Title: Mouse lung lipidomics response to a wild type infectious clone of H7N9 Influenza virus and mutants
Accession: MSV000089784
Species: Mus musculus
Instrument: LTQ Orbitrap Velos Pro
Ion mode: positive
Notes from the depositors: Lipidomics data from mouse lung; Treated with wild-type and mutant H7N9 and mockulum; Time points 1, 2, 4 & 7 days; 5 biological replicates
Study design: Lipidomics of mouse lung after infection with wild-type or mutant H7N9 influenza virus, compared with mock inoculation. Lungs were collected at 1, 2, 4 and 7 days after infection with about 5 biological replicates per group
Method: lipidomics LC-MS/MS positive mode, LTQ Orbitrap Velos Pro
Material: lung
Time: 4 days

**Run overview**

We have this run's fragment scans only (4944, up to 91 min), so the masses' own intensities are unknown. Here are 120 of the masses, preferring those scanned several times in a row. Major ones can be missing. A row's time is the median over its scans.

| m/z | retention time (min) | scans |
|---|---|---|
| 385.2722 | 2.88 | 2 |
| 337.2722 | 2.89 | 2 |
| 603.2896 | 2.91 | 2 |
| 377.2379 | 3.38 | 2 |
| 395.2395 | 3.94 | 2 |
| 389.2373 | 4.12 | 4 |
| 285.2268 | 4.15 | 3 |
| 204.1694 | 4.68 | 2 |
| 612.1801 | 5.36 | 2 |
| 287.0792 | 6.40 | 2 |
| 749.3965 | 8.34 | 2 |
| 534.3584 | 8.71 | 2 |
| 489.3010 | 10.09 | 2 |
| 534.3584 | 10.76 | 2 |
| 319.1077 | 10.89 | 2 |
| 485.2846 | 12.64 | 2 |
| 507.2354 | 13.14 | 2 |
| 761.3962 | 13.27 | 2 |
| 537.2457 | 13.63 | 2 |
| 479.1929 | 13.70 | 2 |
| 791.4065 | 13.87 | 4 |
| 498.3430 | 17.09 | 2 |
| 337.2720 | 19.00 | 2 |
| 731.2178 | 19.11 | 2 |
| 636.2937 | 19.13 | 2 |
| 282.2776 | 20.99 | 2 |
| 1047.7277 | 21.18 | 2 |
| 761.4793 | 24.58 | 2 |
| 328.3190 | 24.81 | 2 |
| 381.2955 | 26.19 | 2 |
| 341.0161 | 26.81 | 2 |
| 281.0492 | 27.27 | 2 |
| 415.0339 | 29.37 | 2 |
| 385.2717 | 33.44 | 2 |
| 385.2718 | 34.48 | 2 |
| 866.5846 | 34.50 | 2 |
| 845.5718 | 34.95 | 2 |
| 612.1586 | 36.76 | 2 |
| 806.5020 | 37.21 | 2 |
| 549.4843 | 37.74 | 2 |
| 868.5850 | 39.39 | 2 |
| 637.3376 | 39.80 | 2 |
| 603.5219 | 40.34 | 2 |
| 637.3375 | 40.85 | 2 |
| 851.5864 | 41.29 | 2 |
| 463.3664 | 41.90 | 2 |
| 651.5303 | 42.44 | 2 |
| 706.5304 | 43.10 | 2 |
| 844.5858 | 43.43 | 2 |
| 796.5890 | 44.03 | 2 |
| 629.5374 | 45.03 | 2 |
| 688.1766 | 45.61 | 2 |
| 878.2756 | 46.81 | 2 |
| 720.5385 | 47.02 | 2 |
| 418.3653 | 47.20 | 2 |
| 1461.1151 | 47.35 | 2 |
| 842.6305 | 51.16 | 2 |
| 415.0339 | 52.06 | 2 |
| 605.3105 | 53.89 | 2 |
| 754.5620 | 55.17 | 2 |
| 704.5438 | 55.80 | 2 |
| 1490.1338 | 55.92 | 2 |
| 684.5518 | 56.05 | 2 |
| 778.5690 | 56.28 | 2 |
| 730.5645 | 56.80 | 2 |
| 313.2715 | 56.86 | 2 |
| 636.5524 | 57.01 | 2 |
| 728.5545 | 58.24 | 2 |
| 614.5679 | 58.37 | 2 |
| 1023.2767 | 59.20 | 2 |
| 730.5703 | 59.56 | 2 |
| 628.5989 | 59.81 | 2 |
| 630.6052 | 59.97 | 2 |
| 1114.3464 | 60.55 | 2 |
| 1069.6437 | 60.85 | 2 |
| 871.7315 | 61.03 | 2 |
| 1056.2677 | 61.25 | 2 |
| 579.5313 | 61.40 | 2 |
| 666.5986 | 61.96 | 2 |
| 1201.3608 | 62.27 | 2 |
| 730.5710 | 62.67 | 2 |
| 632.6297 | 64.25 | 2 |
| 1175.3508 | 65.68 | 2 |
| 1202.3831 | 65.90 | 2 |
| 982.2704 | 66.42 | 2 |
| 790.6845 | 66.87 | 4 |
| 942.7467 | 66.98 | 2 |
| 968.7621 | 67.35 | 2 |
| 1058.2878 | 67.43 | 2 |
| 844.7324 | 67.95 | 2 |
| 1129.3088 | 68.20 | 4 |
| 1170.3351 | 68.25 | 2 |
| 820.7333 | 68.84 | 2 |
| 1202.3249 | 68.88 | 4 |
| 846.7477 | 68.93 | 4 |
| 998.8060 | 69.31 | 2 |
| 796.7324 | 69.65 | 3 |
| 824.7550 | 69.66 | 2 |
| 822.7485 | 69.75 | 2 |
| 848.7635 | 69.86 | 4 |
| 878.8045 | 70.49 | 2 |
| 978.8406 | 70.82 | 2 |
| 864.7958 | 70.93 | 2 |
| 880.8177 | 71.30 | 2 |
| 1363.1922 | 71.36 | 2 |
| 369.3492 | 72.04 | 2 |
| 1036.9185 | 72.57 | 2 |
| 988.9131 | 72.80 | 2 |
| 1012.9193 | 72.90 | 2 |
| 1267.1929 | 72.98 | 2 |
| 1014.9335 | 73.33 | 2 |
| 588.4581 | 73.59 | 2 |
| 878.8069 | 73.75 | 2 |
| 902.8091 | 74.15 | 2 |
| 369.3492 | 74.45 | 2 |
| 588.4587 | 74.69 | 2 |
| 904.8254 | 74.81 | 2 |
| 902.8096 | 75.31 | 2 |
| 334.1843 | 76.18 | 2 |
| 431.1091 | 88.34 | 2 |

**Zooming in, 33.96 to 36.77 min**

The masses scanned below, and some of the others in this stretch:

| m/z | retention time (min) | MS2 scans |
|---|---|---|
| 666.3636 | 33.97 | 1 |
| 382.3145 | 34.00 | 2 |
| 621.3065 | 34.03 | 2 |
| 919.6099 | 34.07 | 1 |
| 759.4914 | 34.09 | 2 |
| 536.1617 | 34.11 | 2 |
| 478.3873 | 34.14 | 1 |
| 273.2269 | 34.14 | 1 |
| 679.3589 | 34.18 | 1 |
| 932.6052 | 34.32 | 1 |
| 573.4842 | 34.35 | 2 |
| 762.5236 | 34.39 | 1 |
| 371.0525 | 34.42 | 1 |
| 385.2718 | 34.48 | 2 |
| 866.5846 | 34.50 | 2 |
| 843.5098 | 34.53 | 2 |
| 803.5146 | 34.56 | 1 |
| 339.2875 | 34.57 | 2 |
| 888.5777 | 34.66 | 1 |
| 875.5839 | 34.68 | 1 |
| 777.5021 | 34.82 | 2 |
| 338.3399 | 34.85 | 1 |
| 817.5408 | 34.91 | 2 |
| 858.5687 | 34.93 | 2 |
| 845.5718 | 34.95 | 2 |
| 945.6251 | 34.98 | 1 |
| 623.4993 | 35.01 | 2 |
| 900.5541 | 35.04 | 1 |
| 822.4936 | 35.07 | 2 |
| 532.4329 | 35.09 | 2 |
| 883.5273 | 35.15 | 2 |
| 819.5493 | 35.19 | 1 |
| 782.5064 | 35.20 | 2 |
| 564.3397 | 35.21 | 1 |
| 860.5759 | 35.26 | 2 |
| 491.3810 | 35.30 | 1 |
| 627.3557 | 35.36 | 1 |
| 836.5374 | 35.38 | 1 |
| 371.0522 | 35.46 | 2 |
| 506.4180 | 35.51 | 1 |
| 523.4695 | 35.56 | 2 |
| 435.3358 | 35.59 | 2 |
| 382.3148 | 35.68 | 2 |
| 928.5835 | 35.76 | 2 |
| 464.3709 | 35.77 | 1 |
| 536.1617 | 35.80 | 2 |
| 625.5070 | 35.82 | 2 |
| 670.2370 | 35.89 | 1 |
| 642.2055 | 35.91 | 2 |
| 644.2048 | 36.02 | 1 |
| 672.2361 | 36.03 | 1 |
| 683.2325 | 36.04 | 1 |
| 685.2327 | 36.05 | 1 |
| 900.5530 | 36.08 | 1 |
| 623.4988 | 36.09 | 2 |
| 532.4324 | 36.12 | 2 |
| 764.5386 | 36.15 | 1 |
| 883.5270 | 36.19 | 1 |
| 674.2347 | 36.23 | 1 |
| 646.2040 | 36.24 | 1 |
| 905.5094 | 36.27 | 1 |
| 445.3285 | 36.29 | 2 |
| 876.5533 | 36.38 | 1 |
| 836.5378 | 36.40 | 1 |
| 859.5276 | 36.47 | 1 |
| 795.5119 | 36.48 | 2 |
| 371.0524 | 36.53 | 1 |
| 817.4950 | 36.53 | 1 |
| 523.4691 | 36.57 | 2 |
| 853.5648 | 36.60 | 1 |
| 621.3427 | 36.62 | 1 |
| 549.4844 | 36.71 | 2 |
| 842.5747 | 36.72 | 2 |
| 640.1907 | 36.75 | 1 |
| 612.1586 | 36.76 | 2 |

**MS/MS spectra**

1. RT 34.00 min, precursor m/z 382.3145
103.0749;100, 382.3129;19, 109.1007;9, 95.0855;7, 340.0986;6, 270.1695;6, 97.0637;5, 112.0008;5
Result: Small ions: 109.1007 C8H13+, 103.0749 C5H11O2+, 95.0855 C7H11+.

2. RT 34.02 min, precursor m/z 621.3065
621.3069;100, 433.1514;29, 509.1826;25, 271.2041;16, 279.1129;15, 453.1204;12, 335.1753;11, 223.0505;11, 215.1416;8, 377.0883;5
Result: Likely formula C33H50O7P2 ([M+H]+, ion C33H51O7P2+). Likely class: Benzene and substituted derivatives.
Peak formulas, by exact mass:
- 215.1416 C15H19O+
- 223.0505 C11H12O3P+
- 271.2041 C19H27O+
- 279.1129 C15H20O3P+
- 335.1753 C19H28O3P+
- 377.0883 C15H23O7P2+
- 433.1514 C19H31O7P2+
- 453.1204 C21H27O7P2+
- 509.1826 C25H35O7P2+
- 621.3069 C33H51O7P2+ (precursor)

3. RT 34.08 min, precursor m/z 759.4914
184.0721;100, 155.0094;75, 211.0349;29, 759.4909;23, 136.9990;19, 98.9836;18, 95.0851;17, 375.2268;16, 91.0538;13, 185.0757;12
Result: Small ions: 95.0851 C7H11+, 91.0538 C7H7+.

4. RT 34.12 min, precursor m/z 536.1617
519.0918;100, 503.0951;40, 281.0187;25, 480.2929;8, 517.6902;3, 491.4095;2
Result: Likely siloxane background ion. A better scan would help confirm this.

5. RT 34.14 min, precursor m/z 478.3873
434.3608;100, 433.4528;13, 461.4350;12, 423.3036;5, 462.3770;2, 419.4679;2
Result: Tentative formulas, best first: C29H52NO4+ 0.16.

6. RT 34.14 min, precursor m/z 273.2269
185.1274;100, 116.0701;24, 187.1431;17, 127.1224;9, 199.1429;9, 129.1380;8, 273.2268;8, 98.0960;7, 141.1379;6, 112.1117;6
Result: Likely formula C13H28N4O2 ([M+H]+, ion C13H29N4O2+).
Peak formulas, by exact mass:
- 98.0960 C6H12N+
- 112.1117 C7H14N+
- 116.0701 C5H10NO2+
- 127.1224 C7H15N2+
- 129.1380 C7H17N2+
- 141.1379 C8H17N2+
- 185.1274 C9H17N2O2+ loss of C4H12N2
- 187.1431 C9H19N2O2+ loss of C4H10N2
- 199.1429 C10H19N2O2+ loss of C3H10N2
- 273.2268 C13H29N4O2+ (precursor)

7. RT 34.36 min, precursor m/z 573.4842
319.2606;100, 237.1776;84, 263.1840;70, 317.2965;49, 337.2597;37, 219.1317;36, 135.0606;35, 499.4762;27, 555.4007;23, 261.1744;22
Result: Best ion formula, uncertain: C37H65O4+.

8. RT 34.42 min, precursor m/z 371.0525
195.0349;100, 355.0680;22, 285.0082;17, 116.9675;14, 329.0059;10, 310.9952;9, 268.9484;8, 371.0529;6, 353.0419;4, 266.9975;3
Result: Likely metal adduct ion. A better scan would help confirm this.

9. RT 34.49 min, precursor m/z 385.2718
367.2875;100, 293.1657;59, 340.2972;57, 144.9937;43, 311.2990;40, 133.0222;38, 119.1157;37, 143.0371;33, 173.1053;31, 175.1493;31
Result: Composition C25H37O3+; not identified further. A better scan would help confirm this. Much of the strong signal is not assigned to this ion.

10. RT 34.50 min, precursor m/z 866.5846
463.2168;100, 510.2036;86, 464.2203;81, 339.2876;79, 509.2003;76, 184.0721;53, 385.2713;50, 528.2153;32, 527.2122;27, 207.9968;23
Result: A weak lead: PS 42:5, C48H84NO10P, [M+H]+.

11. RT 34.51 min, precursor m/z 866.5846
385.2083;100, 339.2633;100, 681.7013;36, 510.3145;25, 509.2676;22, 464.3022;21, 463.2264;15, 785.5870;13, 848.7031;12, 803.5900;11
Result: Best ion formula, uncertain: C48H85NO10P+.
Peak formulas, by exact mass:
- 339.2633 C17H40O4P+
- 385.2083 C19H31NO7+•
- 464.3022 C27H45O4P+•

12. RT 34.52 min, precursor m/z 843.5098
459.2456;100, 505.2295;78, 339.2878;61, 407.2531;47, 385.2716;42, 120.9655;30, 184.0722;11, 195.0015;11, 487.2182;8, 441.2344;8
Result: Likely formula C46H77O10P ([M+Na]+, ion C46H77NaO10P+). Likely class: Glycerophospholipids.
Peak formulas, by exact mass:
- 195.0015 C3H9NaO6P+
- 339.2878 C21H39O3+
- 385.2716 C25H37O3+
- 441.2344 C21H39NaO6P+
- 459.2456 C21H41NaO7P+
- 487.2182 C25H37NaO6P+
- 505.2295 C25H39NaO7P+

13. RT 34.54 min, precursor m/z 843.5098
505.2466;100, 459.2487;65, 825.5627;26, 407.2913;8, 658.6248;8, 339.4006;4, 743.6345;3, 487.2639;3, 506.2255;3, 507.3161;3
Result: Best ion formula, uncertain: C46H77NaO10P+. A better scan would help confirm this.

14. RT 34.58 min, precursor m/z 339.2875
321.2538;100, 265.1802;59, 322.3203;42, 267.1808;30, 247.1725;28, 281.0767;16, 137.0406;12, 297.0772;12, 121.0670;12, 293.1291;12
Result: Composition C21H39O3+; not identified further. A better scan would help confirm this.

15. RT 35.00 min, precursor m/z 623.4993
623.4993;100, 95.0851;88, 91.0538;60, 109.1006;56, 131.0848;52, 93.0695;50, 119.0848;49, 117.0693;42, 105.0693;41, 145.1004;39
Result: Likely formula C41H68O5 ([M+H-H2O]+, ion C41H67O4+). Likely class: Glycerolipids.
Peak formulas, by exact mass:
- 91.0538 C7H7+
- 93.0695 C7H9+
- 95.0851 C7H11+
- 105.0693 C8H9+
- 109.1006 C8H13+
- 117.0693 C9H9+
- 119.0848 C9H11+
- 131.0848 C10H11+
- 145.1004 C11H13+
- 623.4993 C41H67O4+ (precursor)

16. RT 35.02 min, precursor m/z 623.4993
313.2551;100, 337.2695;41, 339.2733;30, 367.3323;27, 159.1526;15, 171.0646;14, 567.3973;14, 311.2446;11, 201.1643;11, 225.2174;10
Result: Composition C41H67O4+; not identified further. A better scan would help confirm this.

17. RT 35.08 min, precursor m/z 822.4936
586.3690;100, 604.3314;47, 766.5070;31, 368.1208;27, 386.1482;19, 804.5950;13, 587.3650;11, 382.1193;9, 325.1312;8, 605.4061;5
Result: Likely formula C48H69N3O7 ([M+Na]+, ion C48H69N3NaO7+). A better scan would help confirm this.
Peak formulas, by exact mass:
- 325.1312 C22H17N2O+
- 368.1208 C17H19N3NaO5+
- 604.3314 C33H47N3NaO6+
- 766.5070 C46H69N3NaO5+ loss of C2O2
Ranked candidates for C48H69N3O7 [M+Na]+:
- CC(C)(C)c1cc(Cn2c(=O)n(Cc3cc(C(C)(C)C)c(O)c(C(C)(C)C)c3)c(=O)n(Cc3cc(C(C)(C)C)c(O)c(C(C)(C)CO)c3)c2=O)cc(C(C)(C)C)c1O (in silico) 0.05
- CC(C)(C)c1cc(Cn2c(=O)n(Cc3cc(C(C)(C)C)c(O)c(C(C)(C)C)c3)c(=O)n(C(O)c3cc(C(C)(C)C)c(O)c(C(C)(C)C)c3)c2=O)cc(C(C)(C)C)c1O (in silico) 0.03
- CC(C)(C)c1cc(Cn2c(=O)n(Cc3cc(C(C)(C)C)c(O)c(C(C)(C)C)c3)c(=O)n(Cc3cc(C(C)(C)C)c(O)c(C(C)(C)C)c3O)c2=O)cc(C(C)(C)C)c1O (in silico) 0.03
- not listed 0.89

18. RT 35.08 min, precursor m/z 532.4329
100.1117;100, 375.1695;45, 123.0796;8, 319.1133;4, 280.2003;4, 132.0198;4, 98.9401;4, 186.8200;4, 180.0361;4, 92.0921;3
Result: Small ions: 123.0796 C8H11O+, 100.1117 C6H14N+.

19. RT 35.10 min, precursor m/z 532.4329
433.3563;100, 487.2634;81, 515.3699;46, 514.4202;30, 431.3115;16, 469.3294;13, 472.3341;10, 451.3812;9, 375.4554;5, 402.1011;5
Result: Best ion formula, uncertain: C33H58NO4+.

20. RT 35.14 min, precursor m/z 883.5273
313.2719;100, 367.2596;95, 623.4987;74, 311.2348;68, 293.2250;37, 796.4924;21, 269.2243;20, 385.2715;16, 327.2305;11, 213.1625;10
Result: [M+H]+ of PI 38:6, C47H79O13P.
Peak formulas, by exact mass:
- 213.1625 C16H21+
- 269.2243 C20H29+
- 293.2250 C22H29+
- 311.2348 C22H31O+
- 313.2719 C19H37O3+
- 327.2305 C22H31O2+
- 367.2596 C18H40O5P+
- 385.2715 C25H37O3+

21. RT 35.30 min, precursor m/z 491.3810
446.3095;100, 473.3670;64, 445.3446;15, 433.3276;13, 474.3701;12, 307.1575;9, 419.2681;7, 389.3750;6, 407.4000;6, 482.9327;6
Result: Best ion formula, uncertain: C29H51N2O4+.

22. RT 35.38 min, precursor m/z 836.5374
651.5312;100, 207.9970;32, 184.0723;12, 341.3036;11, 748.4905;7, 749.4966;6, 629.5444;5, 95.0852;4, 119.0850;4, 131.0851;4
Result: [M+H]+ of PS 40:6, C46H78NO10P (rule-based lipid annotation).
Peak formulas, by exact mass:
- 341.3036 C21H41O3+

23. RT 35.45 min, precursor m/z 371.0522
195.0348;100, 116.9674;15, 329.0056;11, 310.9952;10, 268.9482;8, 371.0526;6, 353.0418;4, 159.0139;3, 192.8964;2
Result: Likely metal adduct ion.

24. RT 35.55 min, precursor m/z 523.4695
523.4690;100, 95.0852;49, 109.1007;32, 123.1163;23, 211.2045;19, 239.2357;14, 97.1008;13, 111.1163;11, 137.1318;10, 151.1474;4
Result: Best ion formula, uncertain: C33H63O4+.
Peak formulas, by exact mass:
- 95.0852 C7H11+
- 97.1008 C7H13+
- 109.1007 C8H13+
- 111.1163 C8H15+
- 123.1163 C9H15+
- 137.1318 C10H17+
- 151.1474 C11H19+
- 211.2045 C14H27O+
- 239.2357 C16H31O+
- 523.4690 C33H63O4+ (precursor)

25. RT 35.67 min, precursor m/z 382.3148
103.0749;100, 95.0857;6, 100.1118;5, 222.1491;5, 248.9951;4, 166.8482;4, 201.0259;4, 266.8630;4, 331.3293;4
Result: Small ions: 103.0749 C5H11O2+, 100.1118 C6H14N+.

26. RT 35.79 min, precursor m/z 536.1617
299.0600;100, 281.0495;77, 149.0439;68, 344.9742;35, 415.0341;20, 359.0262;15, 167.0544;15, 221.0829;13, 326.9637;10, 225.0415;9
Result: Small ions: 149.0439 C5H9O5+.

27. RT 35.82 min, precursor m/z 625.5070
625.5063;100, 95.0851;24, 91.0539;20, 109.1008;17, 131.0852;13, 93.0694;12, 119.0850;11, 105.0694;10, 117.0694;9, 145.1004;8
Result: Small ions: 145.1004 C11H13+, 131.0852 C10H11+, 119.0850 C9H11+, 117.0694 C9H9+, 109.1008 C8H13+, 105.0694 C8H9+, 95.0851 C7H11+, 93.0694 C7H9+, 91.0539 C7H7+.

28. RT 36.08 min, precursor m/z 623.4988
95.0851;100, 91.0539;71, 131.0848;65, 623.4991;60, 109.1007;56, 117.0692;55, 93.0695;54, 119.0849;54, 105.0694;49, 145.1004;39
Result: Likely formula C41H68O5 ([M+H-H2O]+, ion C41H67O4+). Likely class: Glycerolipids.
Peak formulas, by exact mass:
- 91.0539 C7H7+
- 93.0695 C7H9+
- 95.0851 C7H11+
- 105.0694 C8H9+
- 109.1007 C8H13+
- 117.0692 C9H9+
- 119.0849 C9H11+
- 131.0848 C10H11+
- 145.1004 C11H13+
- 623.4991 C41H67O4+ (precursor)

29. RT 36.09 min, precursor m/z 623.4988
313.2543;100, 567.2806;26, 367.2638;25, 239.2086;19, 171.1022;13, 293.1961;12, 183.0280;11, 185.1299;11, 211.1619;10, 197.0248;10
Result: Composition C41H67O4+; not identified further. A better scan would help confirm this.

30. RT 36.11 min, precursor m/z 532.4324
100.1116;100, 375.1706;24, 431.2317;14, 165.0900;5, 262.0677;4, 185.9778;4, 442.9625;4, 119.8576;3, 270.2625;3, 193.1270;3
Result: Small ions: 100.1116 C6H14N+. Tentative formulas, best first: C33H58NO4+ 0.19.

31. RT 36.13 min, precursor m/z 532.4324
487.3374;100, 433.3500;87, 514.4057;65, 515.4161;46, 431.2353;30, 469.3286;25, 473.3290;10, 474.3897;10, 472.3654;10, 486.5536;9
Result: Best ion formula, uncertain: C33H58NO4+.

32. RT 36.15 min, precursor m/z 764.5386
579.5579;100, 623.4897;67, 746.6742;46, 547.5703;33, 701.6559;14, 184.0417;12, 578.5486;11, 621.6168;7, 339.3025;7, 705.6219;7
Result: Best ion formula, uncertain: C40H79NO10P+.

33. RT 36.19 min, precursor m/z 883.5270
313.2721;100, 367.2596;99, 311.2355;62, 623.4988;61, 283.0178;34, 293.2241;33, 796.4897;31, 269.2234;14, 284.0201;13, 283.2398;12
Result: Likely the lipid PI 38:6 (C47H79O13P, [M+H]+).
Peak formulas, by exact mass:
- 283.2398 C21H31+
- 293.2241 C22H29+
- 311.2355 C22H31O+
- 313.2721 C19H37O3+
- 367.2596 C18H40O5P+

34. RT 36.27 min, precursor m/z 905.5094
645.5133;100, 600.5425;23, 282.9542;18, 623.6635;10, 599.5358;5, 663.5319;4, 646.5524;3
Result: Comes out with scan 33, and together they fit one molecule, C47H79O13P, as [M+H]+ there and [M+Na]+ here. A weak lead: PI 38:6, C47H79O13P, [M+Na]+. This ion alone may not settle the call.
Peak formulas, by exact mass:
- 663.5319 C44H71O4+

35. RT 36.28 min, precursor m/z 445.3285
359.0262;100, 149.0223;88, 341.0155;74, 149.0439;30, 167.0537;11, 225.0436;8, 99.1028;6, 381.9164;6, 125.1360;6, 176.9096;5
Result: Likely siloxane background ion.

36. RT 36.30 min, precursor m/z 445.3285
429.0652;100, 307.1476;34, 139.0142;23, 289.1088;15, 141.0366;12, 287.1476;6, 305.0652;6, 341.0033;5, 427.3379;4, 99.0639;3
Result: Likely siloxane background ion. A better scan would help confirm this.

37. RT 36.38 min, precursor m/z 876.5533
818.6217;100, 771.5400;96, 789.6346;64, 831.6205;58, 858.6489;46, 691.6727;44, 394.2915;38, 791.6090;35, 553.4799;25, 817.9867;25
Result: Best ion formula, uncertain: C45H83NO13P+. Much of the strong signal is not assigned to this ion.

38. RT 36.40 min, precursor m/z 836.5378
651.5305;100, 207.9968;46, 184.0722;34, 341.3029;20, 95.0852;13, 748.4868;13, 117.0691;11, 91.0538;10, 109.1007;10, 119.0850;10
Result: Lipid: PS 40:6 (C46H78NO10P, [M+H]+).
Peak formulas, by exact mass:
- 91.0538 C7H7+
- 95.0852 C7H11+
- 109.1007 C8H13+
- 117.0691 C9H9+
- 119.0850 C9H11+
- 341.3029 C21H41O3+
- 748.4868 C42H71NO8P+ loss of C4H8O2

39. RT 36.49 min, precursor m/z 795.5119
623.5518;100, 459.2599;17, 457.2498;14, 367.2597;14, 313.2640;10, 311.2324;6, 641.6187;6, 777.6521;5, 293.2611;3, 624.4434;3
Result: Composition C44H76O10P+; not identified further. A better scan would help confirm this.

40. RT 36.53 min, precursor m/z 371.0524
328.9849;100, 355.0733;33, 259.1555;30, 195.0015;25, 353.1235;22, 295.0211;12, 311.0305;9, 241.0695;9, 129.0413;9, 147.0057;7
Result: Likely metal adduct ion. A better scan would help confirm this.

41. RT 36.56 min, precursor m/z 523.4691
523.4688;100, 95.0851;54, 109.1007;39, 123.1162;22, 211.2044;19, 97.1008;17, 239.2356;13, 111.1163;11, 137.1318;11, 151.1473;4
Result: Composition C33H63O4+; not identified further. Likely class: Glycerolipids.
Peak formulas, by exact mass:
- 95.0851 C7H11+
- 97.1008 C7H13+
- 109.1007 C8H13+
- 111.1163 C8H15+
- 123.1162 C9H15+
- 137.1318 C10H17+
- 151.1473 C11H19+
- 211.2044 C14H27O+
- 239.2356 C16H31O+
- 523.4688 C33H63O4+ (precursor)

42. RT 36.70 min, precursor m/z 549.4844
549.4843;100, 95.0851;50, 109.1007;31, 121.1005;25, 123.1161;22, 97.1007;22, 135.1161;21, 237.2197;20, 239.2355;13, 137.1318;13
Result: Composition C35H65O4+; not identified further. Likely class: Glycerolipids.
Peak formulas, by exact mass:
- 95.0851 C7H11+
- 97.1007 C7H13+
- 109.1007 C8H13+
- 121.1005 C9H13+
- 123.1161 C9H15+
- 135.1161 C10H15+
- 137.1318 C10H17+
- 237.2197 C16H29O+
- 239.2355 C16H31O+
- 549.4843 C35H65O4+ (precursor)

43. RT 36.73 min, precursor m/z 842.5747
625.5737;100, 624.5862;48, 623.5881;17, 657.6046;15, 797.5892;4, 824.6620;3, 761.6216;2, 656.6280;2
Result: Best ion formula, uncertain: C46H83NO10P+.

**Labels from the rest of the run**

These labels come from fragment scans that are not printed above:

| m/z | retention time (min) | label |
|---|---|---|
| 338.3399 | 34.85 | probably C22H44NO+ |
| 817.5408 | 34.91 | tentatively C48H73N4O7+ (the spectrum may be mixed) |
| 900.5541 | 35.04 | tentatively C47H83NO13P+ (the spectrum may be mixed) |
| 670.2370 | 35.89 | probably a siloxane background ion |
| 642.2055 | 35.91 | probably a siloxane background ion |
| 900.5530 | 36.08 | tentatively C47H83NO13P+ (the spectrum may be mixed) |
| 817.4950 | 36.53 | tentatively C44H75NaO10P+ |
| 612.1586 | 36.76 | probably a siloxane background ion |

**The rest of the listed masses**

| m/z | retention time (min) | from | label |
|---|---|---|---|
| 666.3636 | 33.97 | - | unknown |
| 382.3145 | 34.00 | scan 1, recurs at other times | unknown (perhaps background, or a peak's tail) |
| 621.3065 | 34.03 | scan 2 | probably C33H50O7P2 [M+H]+ |
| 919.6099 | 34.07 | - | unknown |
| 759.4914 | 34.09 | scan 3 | unknown |
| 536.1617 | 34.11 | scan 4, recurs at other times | probably a siloxane background ion (perhaps background, or a peak's tail) |
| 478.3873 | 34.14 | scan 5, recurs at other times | unknown (perhaps background, or a peak's tail) |
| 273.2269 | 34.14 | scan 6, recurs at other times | probably C13H28N4O2 [M+H]+ (perhaps background, or a peak's tail) |
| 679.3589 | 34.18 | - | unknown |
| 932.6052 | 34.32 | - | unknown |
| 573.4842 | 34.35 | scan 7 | tentatively C37H65O4+ |
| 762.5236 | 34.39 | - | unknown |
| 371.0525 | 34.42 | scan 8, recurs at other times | probably a metal adduct ion (perhaps background, or a peak's tail) |
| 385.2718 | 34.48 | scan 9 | probably C25H37O3+ (the spectrum may be mixed) |
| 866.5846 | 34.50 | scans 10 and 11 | tentatively PS 42:5, C48H84NO10P [M+H]+ |
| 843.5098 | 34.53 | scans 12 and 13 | probably C46H77O10P [M+Na]+ |
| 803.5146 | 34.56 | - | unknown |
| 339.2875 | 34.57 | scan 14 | probably C21H39O3+ |
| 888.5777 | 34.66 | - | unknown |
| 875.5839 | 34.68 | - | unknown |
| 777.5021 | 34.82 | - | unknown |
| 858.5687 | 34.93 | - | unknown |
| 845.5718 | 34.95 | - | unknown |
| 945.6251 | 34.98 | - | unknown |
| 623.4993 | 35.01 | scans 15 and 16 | probably C41H68O5 [M+H-H2O]+ |
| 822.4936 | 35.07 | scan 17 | probably C48H69N3O7 [M+Na]+ |
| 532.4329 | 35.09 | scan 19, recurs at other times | tentatively C33H58NO4+ (perhaps background, or a peak's tail) |
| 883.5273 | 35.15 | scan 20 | PI 38:6, C47H79O13P [M+H]+ |
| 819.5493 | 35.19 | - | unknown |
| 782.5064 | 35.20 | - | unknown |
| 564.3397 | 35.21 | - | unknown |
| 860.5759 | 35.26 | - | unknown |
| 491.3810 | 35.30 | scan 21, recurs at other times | tentatively C29H51N2O4+ (perhaps background, or a peak's tail) |
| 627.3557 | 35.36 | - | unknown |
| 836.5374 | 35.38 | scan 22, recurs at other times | PS 40:6, C46H78NO10P [M+H]+ (perhaps background, or a peak's tail) |
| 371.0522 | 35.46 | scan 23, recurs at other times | probably a metal adduct ion (perhaps background, or a peak's tail) |
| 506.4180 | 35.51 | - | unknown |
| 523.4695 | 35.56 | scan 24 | tentatively C33H63O4+ |
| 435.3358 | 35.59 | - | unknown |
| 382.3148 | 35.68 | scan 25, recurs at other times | unknown (perhaps background, or a peak's tail) |
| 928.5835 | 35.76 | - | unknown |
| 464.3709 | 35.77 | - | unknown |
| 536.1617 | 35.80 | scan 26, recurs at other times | unknown (perhaps background, or a peak's tail) |
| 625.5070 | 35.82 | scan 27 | unknown |
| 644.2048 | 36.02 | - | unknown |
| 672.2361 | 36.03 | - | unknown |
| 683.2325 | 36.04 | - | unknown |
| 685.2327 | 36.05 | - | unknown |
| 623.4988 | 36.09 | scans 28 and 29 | probably C41H68O5 [M+H-H2O]+ |
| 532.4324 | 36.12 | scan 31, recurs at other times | tentatively C33H58NO4+ (perhaps background, or a peak's tail) |
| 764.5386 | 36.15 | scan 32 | tentatively C40H79NO10P+ |
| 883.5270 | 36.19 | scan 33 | likely PI 38:6, C47H79O13P [M+H]+ |
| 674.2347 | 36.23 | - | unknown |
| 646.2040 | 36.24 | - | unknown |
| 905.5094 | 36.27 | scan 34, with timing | probably [M+Na]+ of the molecule that gives 883.5270 (likely PI 38:6) |
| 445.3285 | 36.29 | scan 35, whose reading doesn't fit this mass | unknown |
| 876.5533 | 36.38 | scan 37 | tentatively C45H83NO13P+ (the spectrum may be mixed) |
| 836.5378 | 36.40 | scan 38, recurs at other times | PS 40:6, C46H78NO10P [M+H]+ (perhaps background, or a peak's tail) |
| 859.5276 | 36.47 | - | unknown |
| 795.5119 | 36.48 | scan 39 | probably C44H76O10P+ |
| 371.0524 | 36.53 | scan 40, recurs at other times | probably a metal adduct ion (perhaps background, or a peak's tail) |
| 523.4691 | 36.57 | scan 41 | C33H63O4+ |
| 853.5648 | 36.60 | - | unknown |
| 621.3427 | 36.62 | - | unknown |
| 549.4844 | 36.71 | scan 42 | C35H65O4+ |
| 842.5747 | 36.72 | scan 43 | perhaps an isotope peak of C46H83NO10P+ |
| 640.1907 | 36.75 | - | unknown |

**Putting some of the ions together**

- At 36.19 min, 2 masses probably come from one molecule, likely PI 38:6 (C47H79O13P): 883.5270 [M+H]+ and 905.5094 [M+Na]+.